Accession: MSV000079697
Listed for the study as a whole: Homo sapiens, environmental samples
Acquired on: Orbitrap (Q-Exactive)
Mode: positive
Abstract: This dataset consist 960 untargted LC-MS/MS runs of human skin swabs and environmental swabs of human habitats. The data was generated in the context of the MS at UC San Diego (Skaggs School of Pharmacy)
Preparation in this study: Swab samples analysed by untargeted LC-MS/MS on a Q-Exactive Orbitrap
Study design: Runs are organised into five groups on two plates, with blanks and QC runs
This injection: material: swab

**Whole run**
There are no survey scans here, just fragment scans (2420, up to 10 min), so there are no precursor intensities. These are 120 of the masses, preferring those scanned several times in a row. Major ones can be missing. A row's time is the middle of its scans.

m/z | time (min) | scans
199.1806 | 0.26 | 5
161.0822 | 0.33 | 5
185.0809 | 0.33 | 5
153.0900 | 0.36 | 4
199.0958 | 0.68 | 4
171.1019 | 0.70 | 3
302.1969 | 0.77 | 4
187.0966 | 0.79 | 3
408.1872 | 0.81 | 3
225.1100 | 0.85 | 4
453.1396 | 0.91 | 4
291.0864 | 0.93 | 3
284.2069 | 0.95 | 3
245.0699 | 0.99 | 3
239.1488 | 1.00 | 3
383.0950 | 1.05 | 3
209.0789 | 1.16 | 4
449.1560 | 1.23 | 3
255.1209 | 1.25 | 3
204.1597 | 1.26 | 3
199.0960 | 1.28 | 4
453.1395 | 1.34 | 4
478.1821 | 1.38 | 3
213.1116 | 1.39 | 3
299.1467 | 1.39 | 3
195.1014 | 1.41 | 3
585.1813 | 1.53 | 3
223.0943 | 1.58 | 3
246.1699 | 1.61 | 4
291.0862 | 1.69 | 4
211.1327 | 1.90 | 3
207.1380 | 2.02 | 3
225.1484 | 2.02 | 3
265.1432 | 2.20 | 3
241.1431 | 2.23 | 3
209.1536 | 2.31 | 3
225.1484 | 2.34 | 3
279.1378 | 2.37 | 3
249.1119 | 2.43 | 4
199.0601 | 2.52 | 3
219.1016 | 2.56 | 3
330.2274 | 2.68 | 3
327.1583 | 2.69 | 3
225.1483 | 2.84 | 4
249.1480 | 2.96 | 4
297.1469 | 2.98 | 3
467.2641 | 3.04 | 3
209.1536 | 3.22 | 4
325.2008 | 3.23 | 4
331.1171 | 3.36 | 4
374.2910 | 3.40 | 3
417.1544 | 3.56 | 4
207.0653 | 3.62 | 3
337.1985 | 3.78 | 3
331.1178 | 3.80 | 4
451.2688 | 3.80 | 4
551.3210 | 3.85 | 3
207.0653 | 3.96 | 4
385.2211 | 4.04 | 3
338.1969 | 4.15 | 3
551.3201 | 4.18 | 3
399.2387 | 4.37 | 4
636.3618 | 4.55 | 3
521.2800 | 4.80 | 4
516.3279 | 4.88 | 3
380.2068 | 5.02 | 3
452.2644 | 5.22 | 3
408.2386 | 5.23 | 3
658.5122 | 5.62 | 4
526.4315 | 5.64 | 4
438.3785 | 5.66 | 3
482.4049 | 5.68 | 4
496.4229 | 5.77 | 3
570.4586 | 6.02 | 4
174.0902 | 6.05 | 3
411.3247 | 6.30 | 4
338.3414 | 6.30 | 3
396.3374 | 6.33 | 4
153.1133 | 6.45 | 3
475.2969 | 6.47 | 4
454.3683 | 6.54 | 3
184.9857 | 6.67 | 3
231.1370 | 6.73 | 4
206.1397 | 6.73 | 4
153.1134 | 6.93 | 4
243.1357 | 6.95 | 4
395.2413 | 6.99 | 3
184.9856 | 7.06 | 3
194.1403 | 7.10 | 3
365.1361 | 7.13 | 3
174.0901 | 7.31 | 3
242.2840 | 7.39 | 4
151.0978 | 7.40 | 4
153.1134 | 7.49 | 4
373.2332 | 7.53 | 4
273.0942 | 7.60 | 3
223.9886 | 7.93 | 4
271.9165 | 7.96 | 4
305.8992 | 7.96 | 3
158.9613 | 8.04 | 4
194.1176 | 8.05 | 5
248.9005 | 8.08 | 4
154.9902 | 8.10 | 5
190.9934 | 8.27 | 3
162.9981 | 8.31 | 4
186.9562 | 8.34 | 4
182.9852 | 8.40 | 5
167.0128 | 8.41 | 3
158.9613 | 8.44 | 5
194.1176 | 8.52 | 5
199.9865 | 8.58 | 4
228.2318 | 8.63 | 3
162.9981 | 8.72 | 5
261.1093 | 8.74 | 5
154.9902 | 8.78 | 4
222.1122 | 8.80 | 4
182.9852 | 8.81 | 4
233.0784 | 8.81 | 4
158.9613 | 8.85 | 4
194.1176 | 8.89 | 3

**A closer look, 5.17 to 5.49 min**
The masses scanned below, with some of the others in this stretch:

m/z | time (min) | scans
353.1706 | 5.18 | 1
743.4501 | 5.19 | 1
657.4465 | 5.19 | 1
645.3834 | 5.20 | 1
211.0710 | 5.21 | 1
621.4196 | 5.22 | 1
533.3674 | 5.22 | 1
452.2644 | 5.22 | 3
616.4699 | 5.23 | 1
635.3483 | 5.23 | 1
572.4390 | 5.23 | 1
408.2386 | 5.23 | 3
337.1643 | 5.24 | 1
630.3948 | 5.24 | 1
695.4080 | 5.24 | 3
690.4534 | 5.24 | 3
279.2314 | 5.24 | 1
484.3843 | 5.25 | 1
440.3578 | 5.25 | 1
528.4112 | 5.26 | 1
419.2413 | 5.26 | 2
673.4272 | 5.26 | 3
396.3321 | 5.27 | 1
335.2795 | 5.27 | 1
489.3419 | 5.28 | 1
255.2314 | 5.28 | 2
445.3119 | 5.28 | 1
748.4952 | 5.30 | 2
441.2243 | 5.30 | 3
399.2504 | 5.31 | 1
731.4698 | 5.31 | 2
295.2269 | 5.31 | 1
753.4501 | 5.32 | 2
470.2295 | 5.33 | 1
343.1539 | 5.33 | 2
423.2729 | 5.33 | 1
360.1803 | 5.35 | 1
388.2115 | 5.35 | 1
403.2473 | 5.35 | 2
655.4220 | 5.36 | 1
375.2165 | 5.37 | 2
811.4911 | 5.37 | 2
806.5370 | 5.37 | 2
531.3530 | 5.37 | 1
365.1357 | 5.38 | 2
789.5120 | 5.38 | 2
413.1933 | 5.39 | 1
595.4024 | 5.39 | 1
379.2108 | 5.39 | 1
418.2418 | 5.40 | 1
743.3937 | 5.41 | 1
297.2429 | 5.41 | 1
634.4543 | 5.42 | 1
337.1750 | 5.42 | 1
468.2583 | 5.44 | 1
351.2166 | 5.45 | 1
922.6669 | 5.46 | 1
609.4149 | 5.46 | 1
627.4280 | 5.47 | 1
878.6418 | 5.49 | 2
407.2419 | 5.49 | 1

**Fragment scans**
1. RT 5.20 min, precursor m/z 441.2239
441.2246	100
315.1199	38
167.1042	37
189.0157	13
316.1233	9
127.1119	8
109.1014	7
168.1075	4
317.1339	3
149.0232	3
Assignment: Ion C24H34NaO6+, likely [M+Na]+ of C24H34O6; structure open.
Structure candidates for C24H34O6 [M+Na]+, most likely first: bis(2-ethyl-5-oxohexyl) benzene-1,2-dicarboxylate, CCC(CCC(C)=O)COC(=O)c1ccccc1C(=O)OCC(CC)CCC(C)=O: 46%; dioctanoyl benzene-1,2-dicarboxylate, CCCCCCCC(=O)OC(=O)c1ccccc1C(=O)OC(=O)CCCCCCC: 5%; bis(2-ethylhexanoyl) benzene-1,2-dicarboxylate, CCCCC(CC)C(=O)OC(=O)c1ccccc1C(=O)OC(=O)C(CC)CCCC: 4%; other: 45%
Assigned peaks: m/z 441.2246 precursor; m/z 315.1199 C16H20NaO5+; m/z 189.0157 C8H6NaO4+; m/z 167.1042 C8H16NaO2+; m/z 149.0232 C8H5O3+; m/z 127.1119 C8H15O+; m/z 109.1014 C8H13+

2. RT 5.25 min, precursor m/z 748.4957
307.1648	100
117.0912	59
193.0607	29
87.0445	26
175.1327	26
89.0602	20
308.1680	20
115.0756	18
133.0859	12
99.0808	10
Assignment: Fragments with one fitting formula: 117.0912 C6H13O2+, 115.0756 C6H11O2+, 99.0808 C6H11O+, 89.0602 C4H9O2+, 87.0445 C4H7O2+. Commonly read as 89.0602 (polyethylene glycol unit), though other structures fit. Candidate ion formulas, none certain: C37H70N3O12+, score 0.10. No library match.

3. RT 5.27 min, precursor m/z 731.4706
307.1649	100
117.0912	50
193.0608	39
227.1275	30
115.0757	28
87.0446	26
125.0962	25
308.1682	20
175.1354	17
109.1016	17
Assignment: Tentative composition C42H67O10+. This spectrum alone may not be enough to confirm it.
Assigned peaks: m/z 227.1275 C12H19O4+; m/z 117.0912 C6H13O2+; m/z 115.0757 C6H11O2+; m/z 109.1016 C8H13+; m/z 87.0446 C4H7O2+

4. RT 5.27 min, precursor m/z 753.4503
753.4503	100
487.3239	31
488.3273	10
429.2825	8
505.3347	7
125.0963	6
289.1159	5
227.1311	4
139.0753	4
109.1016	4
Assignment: Fragments with one fitting formula: 109.1016 C8H13+. Formula: undetermined. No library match.

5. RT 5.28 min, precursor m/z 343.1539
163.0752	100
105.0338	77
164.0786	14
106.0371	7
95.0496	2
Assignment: Tentatively Di(propylene glycol) dibenzoate, CC(COCC(C)OC(=O)c1ccccc1)OC(=O)c1ccccc1 (C20H22O5, [M+H]+). Class: Benzene and substituted derivatives.
Structure candidates for C20H22O5 [M+H]+, most likely first: Di(propylene glycol) dibenzoate, CC(COCC(C)OC(=O)c1ccccc1)OC(=O)c1ccccc1: 61%; 2-(2-benzoyloxypropoxy)propyl benzoate, CC(COC(=O)c1ccccc1)OCC(C)OC(=O)c1ccccc1: 11%; 3-(3-benzoyloxypropoxy)propyl benzoate, O=C(OCCCOCCCOC(=O)c1ccccc1)c1ccccc1: 10%; 2-(1-benzoyloxypropan-2-yloxy)propyl benzoate, CC(COC(=O)c1ccccc1)OC(C)COC(=O)c1ccccc1: 9%; other: 9%
Assigned peaks: m/z 163.0752 C10H11O2+; m/z 105.0338 C7H5O+

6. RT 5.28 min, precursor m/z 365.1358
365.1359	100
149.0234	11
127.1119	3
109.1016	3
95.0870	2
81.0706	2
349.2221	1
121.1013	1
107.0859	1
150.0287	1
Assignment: Appears at about the same time as scan 5, and the two masses fit one molecule, C20H22O5, as [M+H]+ there and [M+Na]+ here. So this ion is probably C20H22NaO5+.
Assigned peaks: m/z 365.1359 precursor; m/z 149.0234 C8H5O3+; m/z 127.1119 C8H15O+; m/z 109.1016 C8H13+; m/z 107.0859 C8H11+; m/z 81.0706 C6H9+

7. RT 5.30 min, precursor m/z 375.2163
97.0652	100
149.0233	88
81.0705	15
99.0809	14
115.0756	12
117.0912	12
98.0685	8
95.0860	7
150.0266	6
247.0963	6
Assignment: Ion formula C22H31O5+; adduct and structure open.
Assigned peaks: m/z 247.0963 C14H15O4+; m/z 149.0233 C8H5O3+; m/z 117.0912 C6H13O2+; m/z 115.0756 C6H11O2+; m/z 99.0809 C6H11O+; m/z 97.0652 C6H9O+; m/z 95.0860 C7H11+; m/z 81.0705 C6H9+

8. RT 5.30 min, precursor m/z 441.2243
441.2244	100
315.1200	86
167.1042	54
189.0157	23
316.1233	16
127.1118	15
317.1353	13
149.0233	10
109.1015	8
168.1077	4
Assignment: Ion C24H34NaO6+, likely [M+Na]+ of C24H34O6; structure open.
Structure candidates for C24H34O6 [M+Na]+, most likely first: bis(2-ethyl-5-oxohexyl) benzene-1,2-dicarboxylate, CCC(CCC(C)=O)COC(=O)c1ccccc1C(=O)OCC(CC)CCC(C)=O: 46%; dioctanoyl benzene-1,2-dicarboxylate, CCCCCCCC(=O)OC(=O)c1ccccc1C(=O)OC(=O)CCCCCCC: 5%; bis(2-ethylhexanoyl) benzene-1,2-dicarboxylate, CCCCC(CC)C(=O)OC(=O)c1ccccc1C(=O)OC(=O)C(CC)CCCC: 4%; other: 45%
Assigned peaks: m/z 441.2244 precursor; m/z 317.1353 C16H22NaO5+; m/z 315.1200 C16H20NaO5+; m/z 189.0157 C8H6NaO4+; m/z 167.1042 C8H16NaO2+; m/z 149.0233 C8H5O3+; m/z 127.1118 C8H15O+; m/z 109.1015 C8H13+

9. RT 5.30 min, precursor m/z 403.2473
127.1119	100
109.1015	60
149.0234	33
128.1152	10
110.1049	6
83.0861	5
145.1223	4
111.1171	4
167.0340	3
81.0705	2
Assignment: Candidate ion formulas, none certain: C24H35O5+, score 0.89. If right, neutral C24H34O5, [M+H]+. Assuming C24H35O5+: fragment formulas: 149.0234 C8H5O3+, 145.1223 C8H17O2+, 127.1119 C8H15O+, 111.1171 C8H15+, 109.1015 C8H13+, 83.0861 C6H11+. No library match.

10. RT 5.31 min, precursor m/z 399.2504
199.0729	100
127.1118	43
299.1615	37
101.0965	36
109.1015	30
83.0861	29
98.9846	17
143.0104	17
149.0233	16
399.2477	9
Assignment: Likely Tri(butoxyethyl)phosphate, CCCCOCCOP(=O)(OCCOCCCC)OCCOCCCC (C18H39O7P, [M+H]+). Class: Organic phosphoric acids and derivatives.
Structure candidates for C18H39O7P [M+H]+, most likely first: Tri(butoxyethyl)phosphate, CCCCOCCOP(=O)(OCCOCCCC)OCCOCCCC: 88%; other: 12%
Assigned peaks: m/z 399.2477 precursor; m/z 299.1615 C12H28O6P+; m/z 199.0729 C6H16O5P+; m/z 143.0104 C2H8O5P+; m/z 127.1118 C8H15O+; m/z 109.1015 C8H13+; m/z 101.0965 C6H13O+; m/z 98.9846 H4O4P+; m/z 83.0861 C6H11+

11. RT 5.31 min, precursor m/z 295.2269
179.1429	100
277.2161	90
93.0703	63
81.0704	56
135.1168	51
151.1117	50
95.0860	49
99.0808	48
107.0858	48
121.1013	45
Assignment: Ion C18H31O3+, likely [M+H]+ of C18H30O3; structure open.
Assigned peaks: m/z 277.2161 C18H29O2+; m/z 179.1429 C12H19O+; m/z 151.1117 C10H15O+; m/z 135.1168 C10H15+; m/z 107.0858 C8H11+; m/z 99.0808 C6H11O+; m/z 95.0860 C7H11+; m/z 93.0703 C7H9+; m/z 81.0704 C6H9+

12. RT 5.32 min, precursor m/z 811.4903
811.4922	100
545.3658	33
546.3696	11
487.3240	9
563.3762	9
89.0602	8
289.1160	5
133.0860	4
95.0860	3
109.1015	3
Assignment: Fragments with one fitting formula: 109.1015 C8H13+, 95.0860 C7H11+, 89.0602 C4H9O2+. Commonly read as 89.0602 (polyethylene glycol unit), though other structures fit. Formula: undetermined. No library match.

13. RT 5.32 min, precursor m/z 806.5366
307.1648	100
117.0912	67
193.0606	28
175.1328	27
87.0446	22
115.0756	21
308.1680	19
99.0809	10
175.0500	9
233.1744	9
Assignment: Fragments with one fitting formula: 117.0912 C6H13O2+, 115.0756 C6H11O2+, 99.0809 C6H11O+, 87.0446 C4H7O2+. Formula: undetermined. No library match.

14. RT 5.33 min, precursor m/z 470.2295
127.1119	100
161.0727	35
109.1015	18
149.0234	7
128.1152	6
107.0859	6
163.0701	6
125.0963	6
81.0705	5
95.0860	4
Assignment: Fragments with one fitting formula: 127.1119 C8H15O+, 109.1015 C8H13+, 107.0859 C8H11+. Candidate ion formulas, none certain: C23H37NO7P+, score 0.28. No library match.

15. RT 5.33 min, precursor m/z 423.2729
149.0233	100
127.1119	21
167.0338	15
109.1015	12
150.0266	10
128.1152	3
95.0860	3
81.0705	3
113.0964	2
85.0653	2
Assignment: Ion C24H39O6+, likely [M+H]+ of C24H38O6; structure open. Class: Benzene and substituted derivatives.
Structure candidates for C24H38O6 [M+H]+, most likely first: bis(2-ethyl-1-hydroxyhexyl) benzene-1,4-dicarboxylate, CCCCC(CC)C(O)OC(=O)c1ccc(C(=O)OC(O)C(CC)CCCC)cc1: 7%; bis(2-ethylhexyl) benzene-1,3-dicarboperoxoate, CCCCC(CC)COOC(=O)c1cccc(C(=O)OOCC(CC)CCCC)c1: 3%; CCCCCCCCOOC(=O)c1ccccc1C(=O)OOCCCCCCCC (in silico): 3%; dioctan-2-yl benzene-1,2-dicarboperoxoate, CCCCCCC(C)OOC(=O)c1ccccc1C(=O)OOC(C)CCCCCC: 3%; other: 84%
Assigned peaks: m/z 167.0338 C8H7O4+; m/z 149.0233 C8H5O3+; m/z 127.1119 C8H15O+; m/z 109.1015 C8H13+

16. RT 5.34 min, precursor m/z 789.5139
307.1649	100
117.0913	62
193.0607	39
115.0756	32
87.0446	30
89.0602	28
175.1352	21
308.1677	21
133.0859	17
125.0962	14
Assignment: Fragments with one fitting formula: 117.0913 C6H13O2+, 115.0756 C6H11O2+, 89.0602 C4H9O2+, 87.0446 C4H7O2+. Commonly read as 89.0602 (polyethylene glycol unit), though other structures fit. Formula: undetermined. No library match.

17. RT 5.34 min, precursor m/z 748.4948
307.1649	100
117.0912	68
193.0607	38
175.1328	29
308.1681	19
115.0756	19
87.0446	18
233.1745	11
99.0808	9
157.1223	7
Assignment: Fragments with one fitting formula: 157.1223 C9H17O2+, 117.0912 C6H13O2+, 115.0756 C6H11O2+, 99.0808 C6H11O+, 87.0446 C4H7O2+. Formula: undetermined. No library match.

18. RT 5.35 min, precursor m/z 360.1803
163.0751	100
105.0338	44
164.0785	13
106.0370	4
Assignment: Elutes with scan 5, and together they fit one molecule, C20H22O5, as [M+H]+ there and [M+NH4]+ here. Tentatively Di(propylene glycol) dibenzoate, CC(COCC(C)OC(=O)c1ccccc1)OC(=O)c1ccccc1 (C20H22O5, [M+NH4]+). Class: Benzene and substituted derivatives.
Structure candidates for C20H22O5 [M+NH4]+, most likely first: Di(propylene glycol) dibenzoate, CC(COCC(C)OC(=O)c1ccccc1)OC(=O)c1ccccc1: 63%; 2-(2-benzoyloxypropoxy)propyl benzoate, CC(COC(=O)c1ccccc1)OCC(C)OC(=O)c1ccccc1: 14%; 2-(1-benzoyloxypropan-2-yloxy)propyl benzoate, CC(COC(=O)c1ccccc1)OC(C)COC(=O)c1ccccc1: 6%; 3-(3-benzoyloxypropoxy)propyl benzoate, O=C(OCCCOCCCOC(=O)c1ccccc1)c1ccccc1: 4%; other: 13%
Assigned peaks: m/z 163.0751 C10H11O2+; m/z 105.0338 C7H5O+

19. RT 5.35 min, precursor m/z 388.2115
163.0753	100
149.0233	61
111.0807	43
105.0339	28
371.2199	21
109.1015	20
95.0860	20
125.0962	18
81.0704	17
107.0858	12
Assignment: Tentative composition C22H30NO5+.
Assigned peaks: m/z 163.0753 C10H11O2+; m/z 149.0233 C8H5O3+; m/z 111.0807 C7H11O+; m/z 109.1015 C8H13+; m/z 107.0858 C8H11+; m/z 105.0339 C7H5O+; m/z 95.0860 C7H11+; m/z 81.0704 C6H9+

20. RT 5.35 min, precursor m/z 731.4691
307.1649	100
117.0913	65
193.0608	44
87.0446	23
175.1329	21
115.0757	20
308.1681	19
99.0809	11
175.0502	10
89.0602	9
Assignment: Fragments with one fitting formula: 117.0913 C6H13O2+, 115.0757 C6H11O2+, 99.0809 C6H11O+, 89.0602 C4H9O2+, 87.0446 C4H7O2+. Formula: undetermined. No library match.

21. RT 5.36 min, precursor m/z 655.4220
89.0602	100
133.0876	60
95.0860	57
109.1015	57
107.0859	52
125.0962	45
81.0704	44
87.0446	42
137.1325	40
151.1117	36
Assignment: Fragments with one fitting formula: 151.1117 C10H15O+, 137.1325 C10H17+, 109.1015 C8H13+, 107.0859 C8H11+, 95.0860 C7H11+, 89.0602 C4H9O2+, 87.0446 C4H7O2+, 81.0704 C6H9+. Commonly read as 89.0602 (polyethylene glycol unit), though other structures fit. Formula: undetermined. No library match.

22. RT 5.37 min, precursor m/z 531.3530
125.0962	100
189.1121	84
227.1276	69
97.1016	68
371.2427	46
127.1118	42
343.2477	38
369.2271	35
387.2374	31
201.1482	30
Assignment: Tentative composition C28H51O9+.
Assigned peaks: m/z 387.2374 C20H35O7+; m/z 371.2427 C20H35O6+; m/z 369.2271 C20H33O6+; m/z 343.2477 C19H35O5+; m/z 227.1276 C12H19O4+; m/z 201.1482 C11H21O3+; m/z 189.1121 C9H17O4+; m/z 127.1118 C8H15O+; m/z 97.1016 C7H13+

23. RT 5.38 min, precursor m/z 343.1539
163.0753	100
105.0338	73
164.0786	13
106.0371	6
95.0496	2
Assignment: Tentatively Di(propylene glycol) dibenzoate, CC(COCC(C)OC(=O)c1ccccc1)OC(=O)c1ccccc1 (C20H22O5, [M+H]+). Class: Benzene and substituted derivatives.
Structure candidates for C20H22O5 [M+H]+, most likely first: Di(propylene glycol) dibenzoate, CC(COCC(C)OC(=O)c1ccccc1)OC(=O)c1ccccc1: 61%; 2-(2-benzoyloxypropoxy)propyl benzoate, CC(COC(=O)c1ccccc1)OCC(C)OC(=O)c1ccccc1: 11%; 3-(3-benzoyloxypropoxy)propyl benzoate, O=C(OCCCOCCCOC(=O)c1ccccc1)c1ccccc1: 10%; 2-(1-benzoyloxypropan-2-yloxy)propyl benzoate, CC(COC(=O)c1ccccc1)OC(C)COC(=O)c1ccccc1: 9%; other: 9%
Assigned peaks: m/z 163.0753 C10H11O2+; m/z 105.0338 C7H5O+

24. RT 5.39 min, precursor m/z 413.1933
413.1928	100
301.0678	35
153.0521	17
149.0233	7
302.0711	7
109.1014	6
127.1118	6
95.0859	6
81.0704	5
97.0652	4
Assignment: Tentative composition C22H30NaO6+.
Assigned peaks: m/z 413.1928 precursor; m/z 301.0678 C14H14NaO6+; m/z 153.0521 C6H10NaO3+; m/z 149.0233 C8H5O3+; m/z 127.1118 C8H15O+; m/z 109.1014 C8H13+; m/z 97.0652 C6H9O+; m/z 95.0859 C7H11+; m/z 81.0704 C6H9+

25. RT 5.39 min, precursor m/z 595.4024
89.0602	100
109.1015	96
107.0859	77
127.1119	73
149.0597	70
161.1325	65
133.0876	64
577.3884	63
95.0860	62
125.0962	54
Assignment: Fragments with one fitting formula: 161.1325 C12H17+, 127.1119 C8H15O+, 109.1015 C8H13+, 107.0859 C8H11+, 95.0860 C7H11+, 89.0602 C4H9O2+. Commonly read as 89.0602 (polyethylene glycol unit), though other structures fit. Formula: undetermined. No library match.

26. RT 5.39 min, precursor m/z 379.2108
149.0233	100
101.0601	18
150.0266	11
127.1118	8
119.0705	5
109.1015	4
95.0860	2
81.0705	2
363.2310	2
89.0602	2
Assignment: Ion C21H31O6+, likely [M+H]+ of C21H30O6; structure open. Class: Benzene and substituted derivatives.
Structure candidates for C21H30O6 [M+H]+, most likely first: CCCCCCCCOC(=O)c1ccccc1C(=O)OCCCCC(=O)O (in silico): 10%; other: 90%
Assigned peaks: m/z 149.0233 C8H5O3+; m/z 127.1118 C8H15O+; m/z 119.0705 C5H11O3+; m/z 109.1015 C8H13+; m/z 101.0601 C5H9O2+

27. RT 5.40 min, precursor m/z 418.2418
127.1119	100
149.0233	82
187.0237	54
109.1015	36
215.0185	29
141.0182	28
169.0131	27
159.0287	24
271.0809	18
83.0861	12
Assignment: Ion C20H36NO8+, likely [M+NH4]+ of C20H32O8; structure open. A better scan would help confirm this.
Assigned peaks: m/z 215.0185 C8H7O7+; m/z 187.0237 C7H7O6+; m/z 169.0131 C7H5O5+; m/z 159.0287 C6H7O5+; m/z 149.0233 C8H5O3+; m/z 141.0182 C6H5O4+; m/z 127.1119 C8H15O+; m/z 109.1015 C8H13+; m/z 83.0861 C6H11+

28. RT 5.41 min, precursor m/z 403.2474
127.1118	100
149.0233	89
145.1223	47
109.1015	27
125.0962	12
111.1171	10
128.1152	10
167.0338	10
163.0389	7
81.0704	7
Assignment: C24H35O5+ fits the precursor's mass; [M+H]+ of C24H34O5. Structure not assigned.
Assigned peaks: m/z 167.0338 C8H7O4+; m/z 163.0389 C9H7O3+; m/z 149.0233 C8H5O3+; m/z 145.1223 C8H17O2+; m/z 127.1118 C8H15O+; m/z 111.1171 C8H15+; m/z 109.1015 C8H13+; m/z 81.0704 C6H9+

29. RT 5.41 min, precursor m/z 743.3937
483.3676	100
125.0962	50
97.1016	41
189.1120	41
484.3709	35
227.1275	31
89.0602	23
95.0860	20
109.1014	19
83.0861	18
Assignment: Tentatively the lipid PI 25:1;O2 (C34H63O15P, [M+H]+). A better scan would help confirm this.
Assigned peaks: m/z 483.3676 C28H51O6+; m/z 227.1275 C12H19O4+; m/z 189.1120 C9H17O4+; m/z 109.1014 C8H13+; m/z 97.1016 C7H13+; m/z 95.0860 C7H11+; m/z 89.0602 C4H9O2+; m/z 83.0861 C6H11+

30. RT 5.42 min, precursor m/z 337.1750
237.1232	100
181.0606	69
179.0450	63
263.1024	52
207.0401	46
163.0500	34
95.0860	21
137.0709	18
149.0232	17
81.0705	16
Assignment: Fragments with one fitting formula: 137.0709 C7H9N2O+, 95.0860 C7H11+, 81.0705 C6H9+. Candidate ion formulas, none certain: C17H25N2O5+, score 0.36. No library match.

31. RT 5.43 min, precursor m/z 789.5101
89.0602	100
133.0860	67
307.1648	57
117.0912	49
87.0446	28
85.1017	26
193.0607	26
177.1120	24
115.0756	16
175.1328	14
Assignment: Fragments with one fitting formula: 117.0912 C6H13O2+, 115.0756 C6H11O2+, 89.0602 C4H9O2+, 87.0446 C4H7O2+, 85.1017 C6H13+. Commonly read as 89.0602 (polyethylene glycol unit), though other structures fit. Formula: undetermined. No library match.

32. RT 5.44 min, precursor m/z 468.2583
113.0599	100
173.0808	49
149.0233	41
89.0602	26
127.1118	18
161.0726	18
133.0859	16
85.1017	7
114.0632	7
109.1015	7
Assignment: Ion C24H38NO8+, likely [M+NH4]+ of C24H34O8; structure open.
Assigned peaks: m/z 173.0808 C8H13O4+; m/z 149.0233 C8H5O3+; m/z 127.1118 C8H15O+; m/z 113.0599 C6H9O2+; m/z 109.1015 C8H13+; m/z 89.0602 C4H9O2+; m/z 85.1017 C6H13+

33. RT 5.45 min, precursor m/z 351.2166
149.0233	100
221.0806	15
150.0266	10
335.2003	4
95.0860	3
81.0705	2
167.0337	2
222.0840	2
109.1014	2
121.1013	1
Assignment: Tentatively 2-O-(2-methoxyethyl) 1-O-nonyl benzene-1,2-dicarboxylate, CCCCCCCCCOC(=O)c1ccccc1C(=O)OCCOC or a related isomer (C20H30O5, [M+H]+). Class: Benzene and substituted derivatives.
Assigned peaks: m/z 221.0806 C12H13O4+; m/z 149.0233 C8H5O3+

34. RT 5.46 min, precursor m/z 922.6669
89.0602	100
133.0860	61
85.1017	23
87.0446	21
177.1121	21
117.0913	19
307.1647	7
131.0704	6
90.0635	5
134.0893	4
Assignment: Ion C45H96NO17+, likely [M+NH4]+ of C45H92O17; structure open. Class: Organooxygen compounds.
Structure candidates for C45H92O17 [M+NH4]+, most likely first: CCCCCCCCCCOCC(C)OCC(C)OCC(C)OCCOCCOCCOCCOCCOCCOCCOCCOCCOCCOCCOCCOCCO (in silico): 17%; other: 83%
Assigned peaks: m/z 177.1121 C8H17O4+; m/z 131.0704 C6H11O3+; m/z 117.0913 C6H13O2+; m/z 89.0602 C4H9O2+; m/z 87.0446 C4H7O2+; m/z 85.1017 C6H13+

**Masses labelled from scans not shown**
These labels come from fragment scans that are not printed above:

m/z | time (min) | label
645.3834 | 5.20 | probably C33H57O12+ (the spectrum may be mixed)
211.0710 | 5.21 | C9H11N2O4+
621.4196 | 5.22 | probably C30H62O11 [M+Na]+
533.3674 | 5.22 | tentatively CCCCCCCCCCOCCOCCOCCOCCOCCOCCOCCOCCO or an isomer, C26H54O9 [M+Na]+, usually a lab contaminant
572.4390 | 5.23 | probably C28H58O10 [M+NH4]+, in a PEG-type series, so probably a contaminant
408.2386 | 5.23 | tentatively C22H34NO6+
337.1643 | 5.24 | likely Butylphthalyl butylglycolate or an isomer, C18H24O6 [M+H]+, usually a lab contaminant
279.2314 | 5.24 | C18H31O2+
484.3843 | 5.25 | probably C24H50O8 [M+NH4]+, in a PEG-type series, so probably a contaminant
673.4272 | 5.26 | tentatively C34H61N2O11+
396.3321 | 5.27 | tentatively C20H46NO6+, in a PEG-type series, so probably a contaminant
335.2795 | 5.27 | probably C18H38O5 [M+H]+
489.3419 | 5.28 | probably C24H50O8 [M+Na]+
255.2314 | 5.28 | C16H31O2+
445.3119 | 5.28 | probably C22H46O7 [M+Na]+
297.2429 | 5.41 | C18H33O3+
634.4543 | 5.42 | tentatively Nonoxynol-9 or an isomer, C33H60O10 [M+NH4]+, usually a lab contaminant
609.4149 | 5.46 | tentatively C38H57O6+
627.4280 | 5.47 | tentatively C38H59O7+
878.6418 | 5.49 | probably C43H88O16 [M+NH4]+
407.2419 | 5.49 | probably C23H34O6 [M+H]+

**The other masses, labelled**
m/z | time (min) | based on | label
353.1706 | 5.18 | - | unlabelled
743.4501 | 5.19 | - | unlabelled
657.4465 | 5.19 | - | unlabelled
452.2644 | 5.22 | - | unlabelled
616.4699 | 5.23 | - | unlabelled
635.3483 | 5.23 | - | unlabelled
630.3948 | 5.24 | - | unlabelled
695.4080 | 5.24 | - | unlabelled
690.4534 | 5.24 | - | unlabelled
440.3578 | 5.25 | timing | probably [M+NH4]+ of the molecule that gives 445.3119 (C22H46O7)
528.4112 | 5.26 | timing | probably [M+NH4]+ of the molecule that gives 533.3674 (tentatively CCCCCCCCCCOCCOCCOCCOCCOCCOCCOCCOCCO or an isomer), usually a lab contaminant
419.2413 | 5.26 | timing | probably [M+H]+ of the molecule that gives 441.2243 (C24H34O6)
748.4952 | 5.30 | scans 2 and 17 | unlabelled
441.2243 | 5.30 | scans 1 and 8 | probably C24H34O6 [M+Na]+
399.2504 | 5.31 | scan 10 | likely Tri(butoxyethyl)phosphate, C18H39O7P [M+H]+, usually a lab contaminant
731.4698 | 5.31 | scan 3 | tentatively C42H67O10+
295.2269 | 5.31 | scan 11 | probably C18H30O3 [M+H]+
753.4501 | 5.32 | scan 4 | unlabelled
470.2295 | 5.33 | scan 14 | unlabelled
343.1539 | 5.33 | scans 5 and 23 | tentatively Di(propylene glycol) dibenzoate, C20H22O5 [M+H]+, usually a lab contaminant
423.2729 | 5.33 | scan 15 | probably C24H38O6 [M+H]+
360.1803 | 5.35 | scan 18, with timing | probably [M+NH4]+ of the molecule that gives 343.1539 (tentatively Di(propylene glycol) dibenzoate), usually a lab contaminant
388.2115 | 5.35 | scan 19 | tentatively C22H30NO5+
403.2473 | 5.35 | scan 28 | probably C24H34O5 [M+H]+
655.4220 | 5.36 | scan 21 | unlabelled
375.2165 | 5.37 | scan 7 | C22H31O5+
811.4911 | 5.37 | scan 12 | unlabelled
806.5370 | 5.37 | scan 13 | unlabelled
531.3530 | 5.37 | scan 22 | tentatively C28H51O9+
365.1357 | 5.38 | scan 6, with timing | probably [M+Na]+ of the molecule that gives 343.1539 (tentatively Di(propylene glycol) dibenzoate), usually a lab contaminant
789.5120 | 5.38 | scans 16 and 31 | unlabelled
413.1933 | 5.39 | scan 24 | tentatively C22H30NaO6+
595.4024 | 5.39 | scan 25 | unlabelled
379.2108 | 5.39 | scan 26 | probably C21H30O6 [M+H]+
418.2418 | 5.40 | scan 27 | probably C20H32O8 [M+NH4]+
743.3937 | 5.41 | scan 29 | tentatively PI 25:1;O2, C34H63O15P [M+H]+
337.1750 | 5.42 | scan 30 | unlabelled
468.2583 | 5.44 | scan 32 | probably C24H34O8 [M+NH4]+
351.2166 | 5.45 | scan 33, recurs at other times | tentatively 2-O-(2-methoxyethyl) 1-O-nonyl benzene-1,2-dicarboxylate or an isomer, C20H30O5 [M+H]+ (perhaps background, or a peak's tail)
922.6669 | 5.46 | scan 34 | probably C45H92O17 [M+NH4]+

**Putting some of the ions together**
- At 5.22 min, 2 masses probably come from one molecule, tentatively CCCCCCCCCCOCCOCCOCCOCCOCCOCCOCCOCCO or an isomer (C26H54O9), usually a lab contaminant: 533.3674 [M+Na]+ and 528.4112 [M+NH4]+.
- At 5.28 min, 2 masses probably come from one molecule, C22H46O7: 445.3119 [M+Na]+ and 440.3578 [M+NH4]+.
- At 5.30 min, 2 masses probably come from one molecule, C24H34O6: 441.2243 [M+Na]+ and 419.2413 [M+H]+.
- At 5.33 min, 3 masses probably come from one molecule, tentatively Di(propylene glycol) dibenzoate (C20H22O5), usually a lab contaminant: 343.1539 [M+H]+, 365.1357 [M+Na]+ and 360.1803 [M+NH4]+.